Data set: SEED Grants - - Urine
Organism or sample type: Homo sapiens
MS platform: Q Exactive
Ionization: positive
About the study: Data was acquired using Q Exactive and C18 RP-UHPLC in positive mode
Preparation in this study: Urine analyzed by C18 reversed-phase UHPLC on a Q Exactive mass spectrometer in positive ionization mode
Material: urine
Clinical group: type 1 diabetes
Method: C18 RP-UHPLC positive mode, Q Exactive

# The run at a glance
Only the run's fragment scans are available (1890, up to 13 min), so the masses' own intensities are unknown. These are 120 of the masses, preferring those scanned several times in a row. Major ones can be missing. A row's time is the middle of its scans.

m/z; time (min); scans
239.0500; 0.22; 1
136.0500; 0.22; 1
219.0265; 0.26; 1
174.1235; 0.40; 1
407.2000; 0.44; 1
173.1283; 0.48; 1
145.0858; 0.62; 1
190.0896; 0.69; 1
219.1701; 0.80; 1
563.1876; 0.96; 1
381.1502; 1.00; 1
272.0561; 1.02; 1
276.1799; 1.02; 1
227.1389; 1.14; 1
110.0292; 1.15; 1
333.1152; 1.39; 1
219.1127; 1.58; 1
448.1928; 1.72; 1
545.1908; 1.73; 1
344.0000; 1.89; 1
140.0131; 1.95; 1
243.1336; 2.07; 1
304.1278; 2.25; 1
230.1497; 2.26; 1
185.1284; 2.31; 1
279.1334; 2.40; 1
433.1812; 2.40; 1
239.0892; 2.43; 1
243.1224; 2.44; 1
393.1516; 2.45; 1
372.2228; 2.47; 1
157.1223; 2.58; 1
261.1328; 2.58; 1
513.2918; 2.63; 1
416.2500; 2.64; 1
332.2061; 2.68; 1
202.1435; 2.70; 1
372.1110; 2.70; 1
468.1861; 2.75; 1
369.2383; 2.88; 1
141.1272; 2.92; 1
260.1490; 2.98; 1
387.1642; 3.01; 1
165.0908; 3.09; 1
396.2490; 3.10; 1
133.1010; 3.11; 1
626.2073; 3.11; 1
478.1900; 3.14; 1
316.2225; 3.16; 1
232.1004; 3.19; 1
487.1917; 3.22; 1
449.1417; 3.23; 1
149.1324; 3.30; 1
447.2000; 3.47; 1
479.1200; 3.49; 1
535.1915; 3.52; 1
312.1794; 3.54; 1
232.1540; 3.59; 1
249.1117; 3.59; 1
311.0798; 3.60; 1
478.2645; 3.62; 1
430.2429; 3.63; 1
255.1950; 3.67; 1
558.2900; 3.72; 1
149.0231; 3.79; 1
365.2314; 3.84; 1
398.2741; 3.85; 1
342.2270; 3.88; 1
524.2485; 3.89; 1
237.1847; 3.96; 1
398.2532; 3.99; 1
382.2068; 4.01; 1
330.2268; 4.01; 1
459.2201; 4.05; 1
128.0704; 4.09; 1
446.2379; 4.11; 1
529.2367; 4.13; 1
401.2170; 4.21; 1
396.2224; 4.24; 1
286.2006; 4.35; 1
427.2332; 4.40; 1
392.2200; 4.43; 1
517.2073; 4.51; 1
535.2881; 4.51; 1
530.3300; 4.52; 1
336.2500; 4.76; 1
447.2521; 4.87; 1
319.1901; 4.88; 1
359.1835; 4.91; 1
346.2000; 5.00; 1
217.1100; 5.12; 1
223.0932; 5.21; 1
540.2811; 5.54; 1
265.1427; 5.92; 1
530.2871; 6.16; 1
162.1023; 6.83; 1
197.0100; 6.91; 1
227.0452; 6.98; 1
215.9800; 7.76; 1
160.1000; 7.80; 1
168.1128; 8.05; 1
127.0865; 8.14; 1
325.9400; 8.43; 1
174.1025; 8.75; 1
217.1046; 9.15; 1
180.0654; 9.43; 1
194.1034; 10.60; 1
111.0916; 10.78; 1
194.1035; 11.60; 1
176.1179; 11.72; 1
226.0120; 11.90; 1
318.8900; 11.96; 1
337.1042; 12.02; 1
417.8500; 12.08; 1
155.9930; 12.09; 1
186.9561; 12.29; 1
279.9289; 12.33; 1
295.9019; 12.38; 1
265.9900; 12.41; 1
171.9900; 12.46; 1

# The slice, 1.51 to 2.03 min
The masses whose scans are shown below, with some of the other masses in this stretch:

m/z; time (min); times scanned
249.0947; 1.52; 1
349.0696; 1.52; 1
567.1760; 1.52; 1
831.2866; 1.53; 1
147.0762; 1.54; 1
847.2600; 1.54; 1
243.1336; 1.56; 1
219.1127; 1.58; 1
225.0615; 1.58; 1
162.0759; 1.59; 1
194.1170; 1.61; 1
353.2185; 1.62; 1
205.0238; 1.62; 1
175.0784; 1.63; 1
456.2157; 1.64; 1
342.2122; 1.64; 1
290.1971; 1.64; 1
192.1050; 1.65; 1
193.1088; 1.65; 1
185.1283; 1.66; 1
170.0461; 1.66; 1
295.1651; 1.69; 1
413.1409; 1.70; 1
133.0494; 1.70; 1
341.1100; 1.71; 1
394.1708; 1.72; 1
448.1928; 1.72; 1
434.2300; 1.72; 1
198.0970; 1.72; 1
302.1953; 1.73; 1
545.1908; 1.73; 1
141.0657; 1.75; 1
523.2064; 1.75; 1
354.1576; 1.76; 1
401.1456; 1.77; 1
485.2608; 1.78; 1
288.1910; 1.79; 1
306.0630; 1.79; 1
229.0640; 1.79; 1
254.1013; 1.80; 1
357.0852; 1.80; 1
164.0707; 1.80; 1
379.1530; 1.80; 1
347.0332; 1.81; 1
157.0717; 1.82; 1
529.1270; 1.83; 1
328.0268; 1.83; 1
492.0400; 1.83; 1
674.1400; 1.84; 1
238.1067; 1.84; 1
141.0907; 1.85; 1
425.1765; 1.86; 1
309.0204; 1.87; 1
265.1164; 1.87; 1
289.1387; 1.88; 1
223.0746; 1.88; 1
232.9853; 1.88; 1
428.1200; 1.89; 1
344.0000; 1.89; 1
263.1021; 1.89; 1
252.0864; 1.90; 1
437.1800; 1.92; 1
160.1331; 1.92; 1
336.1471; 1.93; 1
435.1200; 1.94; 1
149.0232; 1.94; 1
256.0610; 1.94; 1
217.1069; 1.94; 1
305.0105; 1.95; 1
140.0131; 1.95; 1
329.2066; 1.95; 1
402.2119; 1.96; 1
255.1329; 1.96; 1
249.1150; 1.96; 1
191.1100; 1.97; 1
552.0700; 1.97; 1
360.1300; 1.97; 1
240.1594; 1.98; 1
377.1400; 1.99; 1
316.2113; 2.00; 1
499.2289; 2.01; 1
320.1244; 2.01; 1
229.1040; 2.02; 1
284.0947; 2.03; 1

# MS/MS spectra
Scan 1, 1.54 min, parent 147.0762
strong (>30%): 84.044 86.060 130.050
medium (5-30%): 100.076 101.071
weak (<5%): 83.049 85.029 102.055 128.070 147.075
[M+H]+ of C5H10N2O3, probably Glutamine, NC(=O)CCC(N)C(=O)O. Likely class: Carboxylic acids and derivatives.
Peak assignments:
- m/z 84.044 C4H6NO+ (CH5NO2 lost)
- m/z 86.060 C4H8NO+ (CH3NO2 lost)
- m/z 101.071 C4H9N2O+ (CH2O2 lost)
- m/z 102.055 C4H8NO2+ (CH3NO lost)
- m/z 130.050 C5H8NO3+ (NH3 lost)
- m/z 147.075 C5H11N2O3+ precursor
Structure candidates for C5H10N2O3 [M+H]+, most likely first:
- Glutamine, NC(=O)CCC(N)C(=O)O, p=0.87
- none of these, p=0.13

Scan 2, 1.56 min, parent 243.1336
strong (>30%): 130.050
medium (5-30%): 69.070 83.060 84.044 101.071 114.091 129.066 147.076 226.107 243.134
Ion C11H19N2O4+, likely [M+H]+ of C11H18N2O4; structure open. Likely class: Carboxylic acids and derivatives.
Peak assignments:
- m/z 69.070 C5H9+
- m/z 83.060 C4H7N2+
- m/z 84.044 C4H6NO+
- m/z 101.071 C4H9N2O+
- m/z 114.091 C6H12NO+
- m/z 129.066 C5H9N2O2+
- m/z 130.050 C5H8NO3+
- m/z 147.076 C5H11N2O3+ (C6H8O lost)
- m/z 226.107 C11H16NO4+ (NH3 lost)
- m/z 243.134 C11H19N2O4+ precursor

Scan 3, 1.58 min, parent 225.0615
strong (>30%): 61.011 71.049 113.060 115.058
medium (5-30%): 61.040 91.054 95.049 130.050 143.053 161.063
Ion C8H17O3S2+, likely [M+H]+ of C8H16O3S2; structure open.
Peak assignments:
- m/z 61.011 C2H5S+
- m/z 71.049 C4H7O+
- m/z 91.054 C7H7+
- m/z 95.049 C6H7O+
- m/z 113.060 C6H9O2+
- m/z 115.058 C6H11S+
- m/z 143.053 C7H11OS+
- m/z 161.063 C7H13O2S+ (CH4OS lost)

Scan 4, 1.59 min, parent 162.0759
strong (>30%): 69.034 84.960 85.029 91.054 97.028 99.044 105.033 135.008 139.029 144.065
Composition C6H12NO4+; not identified further.

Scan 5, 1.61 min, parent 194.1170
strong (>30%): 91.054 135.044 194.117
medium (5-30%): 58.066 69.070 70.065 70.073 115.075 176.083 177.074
Composition C11H16NO2+; not identified further.
Peak assignments:
- m/z 58.066 C3H8N+
- m/z 69.070 C5H9+
- m/z 70.065 C4H8N+
- m/z 91.054 C7H7+
- m/z 115.075 C6H11O2+ (C5H5N lost)
- m/z 135.044 C8H7O2+ (C3H9N lost)
- m/z 176.083 C11H12O2+•
- m/z 194.117 C11H16NO2+ precursor
Structure candidates, most likely first:
- 1,3-Benzodioxolylbutanamine, CCC(N)Cc1ccc2c(c1)OCO2 as [M+H]+, p=0.06
- 5,6,7,8-tetrahydro-2-naphthoic acid, O=C(O)c1ccc2c(c1)CCCC2 as [M+NH4]+, p=0.05
- none of these, p=0.89

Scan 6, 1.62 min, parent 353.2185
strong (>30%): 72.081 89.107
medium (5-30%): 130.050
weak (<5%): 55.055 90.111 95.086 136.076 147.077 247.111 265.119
Low-mass fragments fit 130.050 C5H8NO3+, 89.107 C4H13N2+, 72.081 C4H10N+. Tentative formulas, best first: C17H29N4O4+ 0.43. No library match.

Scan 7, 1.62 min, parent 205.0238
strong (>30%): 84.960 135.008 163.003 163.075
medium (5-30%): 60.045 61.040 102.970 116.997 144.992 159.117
Reads as calcium adduct ion (CaC3H9N4O4+).

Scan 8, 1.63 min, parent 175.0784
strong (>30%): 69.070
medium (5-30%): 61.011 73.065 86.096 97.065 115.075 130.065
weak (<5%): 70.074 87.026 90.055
Composition C8H15O2S+; not identified further.
Peak assignments:
- m/z 61.011 C2H5S+
- m/z 69.070 C5H9+
- m/z 73.065 C4H9O+
- m/z 87.026 C4H7S+ (C4H8O2 lost)
- m/z 97.065 C6H9O+ (C2H6OS lost)
- m/z 115.075 C6H11O2+ (C2H4S lost)

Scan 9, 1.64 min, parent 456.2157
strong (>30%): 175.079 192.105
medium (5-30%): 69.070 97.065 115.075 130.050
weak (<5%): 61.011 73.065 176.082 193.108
Tentative formulas, best first: C21H34N3O6S+ 0.68. Top candidate: [M+H]+ of C21H33N3O6S. Assuming C21H34N3O6S+: assigned ions: 192.105 C8H18NO2S+, 175.079 C8H15O2S+, 130.050 C5H8NO3+, 115.075 C6H11O2+, 97.065 C6H9O+, 69.070 C5H9+, 61.011 C2H5S+. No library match.

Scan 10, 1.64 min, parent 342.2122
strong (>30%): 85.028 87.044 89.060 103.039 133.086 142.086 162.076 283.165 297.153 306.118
Ion formula probably C14H32NO8+. This scan alone may not settle the call.
Peak assignments:
- m/z 85.028 C4H5O2+
- m/z 87.044 C4H7O2+
- m/z 89.060 C4H9O2+
- m/z 103.039 C4H7O3+
- m/z 133.086 C6H13O3+
- m/z 162.076 C6H12NO4+
- m/z 297.153 C12H25O8+ (C2H7N lost)

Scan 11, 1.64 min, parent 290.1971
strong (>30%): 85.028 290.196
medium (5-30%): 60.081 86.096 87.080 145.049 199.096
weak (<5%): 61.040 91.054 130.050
Lipid: CAR 7:0;O (C14H27NO5, [M+H]+).
Peak assignments:
- m/z 60.081 C3H10N+
- m/z 85.028 C4H5O2+
- m/z 86.096 C5H12N+
- m/z 87.080 C5H11O+
- m/z 145.049 C6H9O4+
- m/z 290.196 C14H28NO5+ precursor

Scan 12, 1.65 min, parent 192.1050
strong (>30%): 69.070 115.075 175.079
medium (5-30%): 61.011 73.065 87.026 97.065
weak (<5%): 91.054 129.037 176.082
Composition C8H18NO2S+; not identified further.
Peak assignments:
- m/z 61.011 C2H5S+
- m/z 69.070 C5H9+
- m/z 73.065 C4H9O+
- m/z 87.026 C4H7S+
- m/z 97.065 C6H9O+
- m/z 115.075 C6H11O2+ (C2H7NS lost)
- m/z 175.079 C8H15O2S+ (NH3 lost)

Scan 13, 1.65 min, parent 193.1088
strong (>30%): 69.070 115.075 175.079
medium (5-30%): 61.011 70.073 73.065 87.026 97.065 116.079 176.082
Composition C8H18NO2S+; not identified further. The selected precursor is its M+1 isotope peak.

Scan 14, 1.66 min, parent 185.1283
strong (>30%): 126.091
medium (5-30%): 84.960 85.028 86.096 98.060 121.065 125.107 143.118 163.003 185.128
Ion C9H17N2O2+, likely [M+H]+ of C9H16N2O2; structure open.
Peak assignments:
- m/z 85.028 C4H5O2+
- m/z 86.096 C5H12N+ (C4H5NO2 lost)
- m/z 98.060 C5H8NO+ (C4H9NO lost)
- m/z 121.065 C8H9O+
- m/z 125.107 C7H13N2+ (C2H4O2 lost)
- m/z 126.091 C7H12NO+ (C2H5NO lost)
- m/z 143.118 C7H15N2O+ (C2H2O lost)
- m/z 185.128 C9H17N2O2+ precursor
Structure candidates for C9H16N2O2 [M+H]+, most likely first:
- N-[3-(2-oxopyrrolidin-1-yl)propyl]acetamide, CC(=O)NCCCN1CCCC1=O, p=0.46
- none of these, p=0.54

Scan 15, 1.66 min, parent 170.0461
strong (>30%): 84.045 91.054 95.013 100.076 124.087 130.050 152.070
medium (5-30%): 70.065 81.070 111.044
Low-mass fragments fit 130.050 C5H8NO3+, 95.013 C5H3O2+, 91.054 C7H7+, 84.045 C4H6NO+. No confident formula. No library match.

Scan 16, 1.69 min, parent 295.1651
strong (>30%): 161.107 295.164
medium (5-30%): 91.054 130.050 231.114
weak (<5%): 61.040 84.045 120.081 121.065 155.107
Composition C15H23N2O4+; not identified further.
Peak assignments:
- m/z 84.045 C4H6NO+
- m/z 91.054 C7H7+
- m/z 120.081 C8H10N+
- m/z 121.065 C8H9O+
- m/z 130.050 C5H8NO3+
- m/z 155.107 C9H15O2+
- m/z 161.107 C10H13N2+
- m/z 231.114 C13H15N2O2+
- m/z 295.164 C15H23N2O4+ precursor

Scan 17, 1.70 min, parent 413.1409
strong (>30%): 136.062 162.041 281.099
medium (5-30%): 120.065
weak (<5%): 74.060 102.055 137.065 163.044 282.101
Level 2: N6-Threonylcarbamoyladenosine | C15H20N6O8 | [M+H]+ | CC(O)C(NC(=O)Nc1ncnc2c1ncn2C1OC(CO)C(O)C1O)C(=O)O No standard was run, so an isomer is possible. (Purine nucleosides).
Peak assignments:
- m/z 74.060 C3H8NO+
- m/z 102.055 C4H8NO2+
- m/z 120.065 C4H10NO3+ (piece *NC(C(=O)O)C(C)O)
- m/z 136.062 C5H6N5+ protonated adenine
- m/z 162.041 C6H4N5O+
- m/z 281.099 C10H13N6O4+ (piece *n1cnc2c(NC(=O)NC(C(=O)O)C(C)O)ncnc21)

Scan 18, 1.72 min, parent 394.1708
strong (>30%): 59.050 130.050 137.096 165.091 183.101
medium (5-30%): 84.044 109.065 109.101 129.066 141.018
Composition C16H28NO10+; not identified further.
Peak assignments:
- m/z 59.050 C3H7O+
- m/z 109.065 C7H9O+
- m/z 109.101 C8H13+
- m/z 137.096 C9H13O+
- m/z 141.018 C6H5O4+
- m/z 165.091 C10H13O2+
- m/z 183.101 C10H15O3+

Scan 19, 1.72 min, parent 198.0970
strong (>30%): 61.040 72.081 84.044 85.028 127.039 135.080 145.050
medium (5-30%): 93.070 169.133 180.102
Composition C6H16NO6+; not identified further.
Peak assignments:
- m/z 72.081 C4H10N+
- m/z 84.044 C4H6NO+
- m/z 85.028 C4H5O2+
- m/z 127.039 C6H7O3+
- m/z 145.050 C6H9O4+ (2 H2O + NH3 lost)

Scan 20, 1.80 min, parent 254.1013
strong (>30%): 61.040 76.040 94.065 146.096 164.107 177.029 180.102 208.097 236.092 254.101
Composition C12H16NO5+; not identified further.
Peak assignments:
- m/z 76.040 C2H6NO2+
- m/z 94.065 C6H8N+
- m/z 146.096 C10H12N+
- m/z 164.107 C10H14NO+ (C2H2O4 lost)
- m/z 180.102 C10H14NO2+ (C2H2O3 lost)
- m/z 208.097 C11H14NO3+ (CH2O2 lost)
- m/z 236.092 C12H14NO4+ (H2O lost)
- m/z 254.101 C12H16NO5+ precursor

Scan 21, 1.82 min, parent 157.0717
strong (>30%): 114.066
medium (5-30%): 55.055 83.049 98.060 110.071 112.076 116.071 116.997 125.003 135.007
Ion C5H9N4O2+, likely [M+H]+ of C5H8N4O2; structure open.
Peak assignments:
- m/z 114.066 C4H8N3O+ (HNCO lost)

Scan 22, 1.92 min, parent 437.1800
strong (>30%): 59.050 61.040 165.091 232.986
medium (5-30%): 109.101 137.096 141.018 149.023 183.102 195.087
Low-mass fragments fit 137.096 C9H13O+, 109.101 C8H13+, 59.050 C3H7O+. No confident formula. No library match.

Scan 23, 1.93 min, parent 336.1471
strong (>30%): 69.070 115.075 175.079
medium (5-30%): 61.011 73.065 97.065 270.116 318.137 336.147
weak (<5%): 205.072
Tentative formulas, best first: C14H26NO6S+ 0.58. Top candidate: [M+H]+ of C14H25NO6S. Assuming C14H26NO6S+: fragment formulas: 318.137 C14H24NO5S+, 270.116 C13H20NO3S+, 175.079 C8H15O2S+, 115.075 C6H11O2+, 97.065 C6H9O+, 73.065 C4H9O+, 69.070 C5H9+, 61.011 C2H5S+. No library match.

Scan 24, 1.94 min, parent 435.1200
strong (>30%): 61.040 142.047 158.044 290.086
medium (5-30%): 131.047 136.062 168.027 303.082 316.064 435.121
[M+Na]+ of C15H20N6O8, probably N6-Threonylcarbamoyladenosine, CC(O)C(NC(=O)Nc1ncnc2c1ncn2C1OC(CO)C(O)C1O)C(=O)O. Likely class: Purine nucleosides.
Peak assignments:
- m/z 131.047 C7H8NaO+
- m/z 136.062 C5H6N5+ protonated adenine
- m/z 142.047 C4H9NNaO3+
- m/z 168.027 C5H7NNaO4+
- m/z 316.064 C11H11N5NaO5+
- m/z 435.121 C15H20N6NaO8+ precursor
Structure candidates for C15H20N6O8 [M+Na]+, most likely first:
- N6-Threonylcarbamoyladenosine, CC(O)C(NC(=O)Nc1ncnc2c1ncn2C1OC(CO)C(O)C1O)C(=O)O, p=0.75
- none of these, p=0.25

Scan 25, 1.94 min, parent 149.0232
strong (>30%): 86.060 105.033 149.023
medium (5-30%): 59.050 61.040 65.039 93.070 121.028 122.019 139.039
Ion formula probably C8H5O3+.

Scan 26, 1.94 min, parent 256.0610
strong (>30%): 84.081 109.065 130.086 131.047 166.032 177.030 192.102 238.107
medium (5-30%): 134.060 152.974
Ion C9H15NNaO4S+, likely [M+Na]+ of C9H15NO4S; structure open. Another ion of the same compound would help confirm this.
Peak assignments:
- m/z 84.081 C5H10N+
- m/z 109.065 C7H9O+
- m/z 130.086 C6H12NO2+
- m/z 131.047 C7H8NaO+
- m/z 134.060 C8H8NO+
- m/z 166.032 C8H8NOS+

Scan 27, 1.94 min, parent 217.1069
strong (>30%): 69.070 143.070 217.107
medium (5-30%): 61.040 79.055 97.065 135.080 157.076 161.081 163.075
Ion formula probably C10H17O5+.
Peak assignments:
- m/z 69.070 C5H9+
- m/z 79.055 C6H7+
- m/z 97.065 C6H9O+
- m/z 135.080 C9H11O+
- m/z 143.070 C7H11O3+ (C3H6O2 lost)
- m/z 161.081 C7H13O4+ (C3H4O lost)
- m/z 163.075 C10H11O2+ (3 H2O lost)
- m/z 217.107 C10H17O5+ precursor

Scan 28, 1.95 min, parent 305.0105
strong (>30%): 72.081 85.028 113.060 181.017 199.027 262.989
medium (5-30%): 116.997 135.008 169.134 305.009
Low-mass fragments fit 85.028 C4H5O2+, 72.081 C4H10N+. Tentative formulas, best first: C9H10ClN4O4S+ 0.11. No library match.

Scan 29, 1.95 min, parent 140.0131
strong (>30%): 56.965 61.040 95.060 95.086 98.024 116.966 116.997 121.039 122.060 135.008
No confident formula. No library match.

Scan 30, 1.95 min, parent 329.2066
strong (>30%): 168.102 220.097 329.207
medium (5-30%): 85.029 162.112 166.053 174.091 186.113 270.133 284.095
Ion C16H29N2O5+, likely [M+H]+ of C16H28N2O5; structure open.
Peak assignments:
- m/z 85.029 C4H5O2+
- m/z 162.112 C7H16NO3+
- m/z 168.102 C9H14NO2+
- m/z 174.091 C11H12NO+
- m/z 186.113 C9H16NO3+
- m/z 270.133 C13H20NO5+ (C3H9N lost)
- m/z 329.207 C16H29N2O5+ precursor
Structure candidates for C16H28N2O5 [M+H]+, most likely first:
- C[N+](C)(C)CC(CC(=O)[O-])OC(=O)CCC(=O)N1CCCCC1 (in silico), p=0.18
- none of these, p=0.82

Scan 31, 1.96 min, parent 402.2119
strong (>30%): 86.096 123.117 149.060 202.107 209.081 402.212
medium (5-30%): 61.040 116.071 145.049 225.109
Ion C19H32NO8+, likely [M+H]+ of C19H31NO8; structure open. Likely class: Carboxylic acids and derivatives. This scan alone may not settle the call.
Peak assignments:
- m/z 86.096 C5H12N+
- m/z 116.071 C5H10NO2+
- m/z 123.117 C9H15+
- m/z 145.049 C6H9O4+
- m/z 149.060 C9H9O2+
- m/z 202.107 C9H16NO4+
- m/z 209.081 C11H13O4+
- m/z 402.212 C19H32NO8+ precursor
Structure candidates for C19H31NO8 [M+H]+, most likely first:
- CC1(C)CC(OC(=O)CCC(=O)O)CC(C)(C)N1CCOC(=O)CCC(=O)O (in silico), p=0.18
- none of these, p=0.82

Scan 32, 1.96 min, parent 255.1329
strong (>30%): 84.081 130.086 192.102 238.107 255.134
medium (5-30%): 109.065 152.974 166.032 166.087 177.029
Ion C12H19N2O4+, likely [M+H]+ of C12H18N2O4; structure open. Likely class: Carboxylic acids and derivatives.
Peak assignments:
- m/z 84.081 C5H10N+
- m/z 109.065 C7H9O+
- m/z 130.086 C6H12NO2+
- m/z 166.087 C9H12NO2+ (C3H7NO2 lost)
- m/z 192.102 C11H14NO2+ (CH5NO2 lost)
- m/z 238.107 C12H16NO4+ (NH3 lost)
- m/z 255.134 C12H19N2O4+ precursor

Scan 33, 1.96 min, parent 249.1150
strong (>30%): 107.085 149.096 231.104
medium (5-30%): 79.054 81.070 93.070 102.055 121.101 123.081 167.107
Mass differences fit H2O to 231.104. Low-mass fragments fit 121.101 C9H13+, 107.085 C8H11+, 93.070 C7H9+, 81.070 C6H9+, 79.054 C6H7+. No confident formula. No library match.

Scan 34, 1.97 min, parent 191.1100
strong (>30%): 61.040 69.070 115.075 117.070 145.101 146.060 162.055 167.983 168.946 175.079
Low-mass fragments fit 115.075 C6H11O2+, 69.070 C5H9+. No confident formula. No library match.

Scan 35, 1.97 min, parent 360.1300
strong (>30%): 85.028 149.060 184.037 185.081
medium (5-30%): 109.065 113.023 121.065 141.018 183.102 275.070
Ion C15H22NO9+, likely [M+NH4]+ of C15H18O9; structure open.
Peak assignments:
- m/z 85.028 C4H5O2+
- m/z 109.065 C7H9O+
- m/z 113.023 C5H5O3+
- m/z 121.065 C8H9O+
- m/z 141.018 C6H5O4+
- m/z 149.060 C9H9O2+
- m/z 183.102 C10H15O3+
- m/z 184.037 C8H8O5+•
- m/z 185.081 C9H13O4+

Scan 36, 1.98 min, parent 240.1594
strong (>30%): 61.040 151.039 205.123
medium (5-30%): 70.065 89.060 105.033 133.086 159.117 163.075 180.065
Ion formula probably C13H22NO3+.
Peak assignments:
- m/z 70.065 C4H8N+
- m/z 105.033 C7H5O+
- m/z 159.117 C12H15+
- m/z 163.075 C10H11O2+
- m/z 205.123 C13H17O2+ (H2O + NH3 lost)

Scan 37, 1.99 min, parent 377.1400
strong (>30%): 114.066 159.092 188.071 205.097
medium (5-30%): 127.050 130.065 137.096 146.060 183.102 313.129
Low-mass fragments fit 159.092 C10H11N2+, 137.096 C9H13O+, 130.065 C9H8N+, 127.050 C5H7N2O2+, 114.066 C4H8N3O+. No confident formula. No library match.

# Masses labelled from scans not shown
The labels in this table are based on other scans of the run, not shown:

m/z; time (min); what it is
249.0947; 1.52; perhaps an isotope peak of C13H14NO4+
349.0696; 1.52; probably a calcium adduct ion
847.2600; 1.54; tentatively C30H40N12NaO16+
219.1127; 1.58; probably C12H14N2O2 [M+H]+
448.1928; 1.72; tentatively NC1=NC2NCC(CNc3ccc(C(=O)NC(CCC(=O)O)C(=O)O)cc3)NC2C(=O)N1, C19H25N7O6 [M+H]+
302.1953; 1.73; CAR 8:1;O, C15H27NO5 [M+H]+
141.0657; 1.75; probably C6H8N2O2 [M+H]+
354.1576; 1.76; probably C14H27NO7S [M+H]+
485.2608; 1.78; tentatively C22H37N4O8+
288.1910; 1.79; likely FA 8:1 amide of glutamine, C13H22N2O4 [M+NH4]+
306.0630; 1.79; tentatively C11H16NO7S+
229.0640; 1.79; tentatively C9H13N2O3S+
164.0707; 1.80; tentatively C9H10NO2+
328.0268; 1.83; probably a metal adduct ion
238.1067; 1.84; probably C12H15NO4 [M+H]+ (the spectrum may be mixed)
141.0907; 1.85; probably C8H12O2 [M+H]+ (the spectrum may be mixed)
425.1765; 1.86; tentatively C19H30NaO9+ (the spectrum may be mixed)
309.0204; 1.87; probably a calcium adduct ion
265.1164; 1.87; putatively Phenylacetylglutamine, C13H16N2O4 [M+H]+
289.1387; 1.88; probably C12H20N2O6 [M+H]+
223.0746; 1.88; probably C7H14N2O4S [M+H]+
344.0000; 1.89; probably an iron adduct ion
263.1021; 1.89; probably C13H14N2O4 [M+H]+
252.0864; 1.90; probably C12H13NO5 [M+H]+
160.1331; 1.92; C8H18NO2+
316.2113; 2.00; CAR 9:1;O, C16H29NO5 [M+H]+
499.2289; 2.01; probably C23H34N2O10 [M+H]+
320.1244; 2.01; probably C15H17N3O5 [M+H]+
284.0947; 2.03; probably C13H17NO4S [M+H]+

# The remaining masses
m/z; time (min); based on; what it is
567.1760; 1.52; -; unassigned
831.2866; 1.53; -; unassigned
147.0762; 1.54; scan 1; likely Glutamine, C5H10N2O3 [M+H]+
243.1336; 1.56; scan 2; probably C11H18N2O4 [M+H]+
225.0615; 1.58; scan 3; probably C8H16O3S2 [M+H]+
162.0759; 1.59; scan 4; probably C6H12NO4+
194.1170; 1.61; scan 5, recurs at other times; C11H16NO2+ (perhaps background, or a peak's tail)
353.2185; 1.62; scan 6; unassigned
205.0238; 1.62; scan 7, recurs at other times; probably a calcium adduct ion (perhaps background, or a peak's tail)
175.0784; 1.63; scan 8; C8H15O2S+
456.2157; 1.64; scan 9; unassigned
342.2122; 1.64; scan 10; tentatively C14H32NO8+
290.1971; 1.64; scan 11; CAR 7:0;O, C14H27NO5 [M+H]+
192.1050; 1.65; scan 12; C8H18NO2S+
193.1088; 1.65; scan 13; perhaps an isotope peak of C8H18NO2S+
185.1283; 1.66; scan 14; probably C9H16N2O2 [M+H]+
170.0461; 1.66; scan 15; unassigned
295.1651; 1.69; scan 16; C15H23N2O4+
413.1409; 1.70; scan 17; putatively N6-Threonylcarbamoyladenosine, C15H20N6O8 [M+H]+
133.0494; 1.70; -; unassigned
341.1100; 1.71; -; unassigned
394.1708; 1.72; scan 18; C16H28NO10+
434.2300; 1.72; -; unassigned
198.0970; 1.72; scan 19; C6H16NO6+
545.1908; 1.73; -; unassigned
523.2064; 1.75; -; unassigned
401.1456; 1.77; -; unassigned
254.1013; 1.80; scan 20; C12H16NO5+
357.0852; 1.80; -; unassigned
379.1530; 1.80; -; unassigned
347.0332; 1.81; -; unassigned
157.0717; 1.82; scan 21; probably C5H8N4O2 [M+H]+
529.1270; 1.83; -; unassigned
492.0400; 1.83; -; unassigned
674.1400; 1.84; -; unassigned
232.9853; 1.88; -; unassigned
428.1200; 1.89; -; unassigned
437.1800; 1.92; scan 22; unassigned
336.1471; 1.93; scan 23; unassigned
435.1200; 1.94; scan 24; likely N6-Threonylcarbamoyladenosine, C15H20N6O8 [M+Na]+
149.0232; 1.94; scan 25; tentatively C8H5O3+
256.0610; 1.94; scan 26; probably C9H15NO4S [M+Na]+
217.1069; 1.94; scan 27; tentatively C10H17O5+
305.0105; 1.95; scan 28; unassigned
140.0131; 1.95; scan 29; unassigned
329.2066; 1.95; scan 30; probably C16H28N2O5 [M+H]+
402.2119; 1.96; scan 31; probably C19H31NO8 [M+H]+
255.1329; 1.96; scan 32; probably C12H18N2O4 [M+H]+
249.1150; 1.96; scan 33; unassigned
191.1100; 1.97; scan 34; unassigned
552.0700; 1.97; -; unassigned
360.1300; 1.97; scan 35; probably C15H18O9 [M+NH4]+
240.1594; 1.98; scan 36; tentatively C13H22NO3+
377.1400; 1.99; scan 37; unassigned
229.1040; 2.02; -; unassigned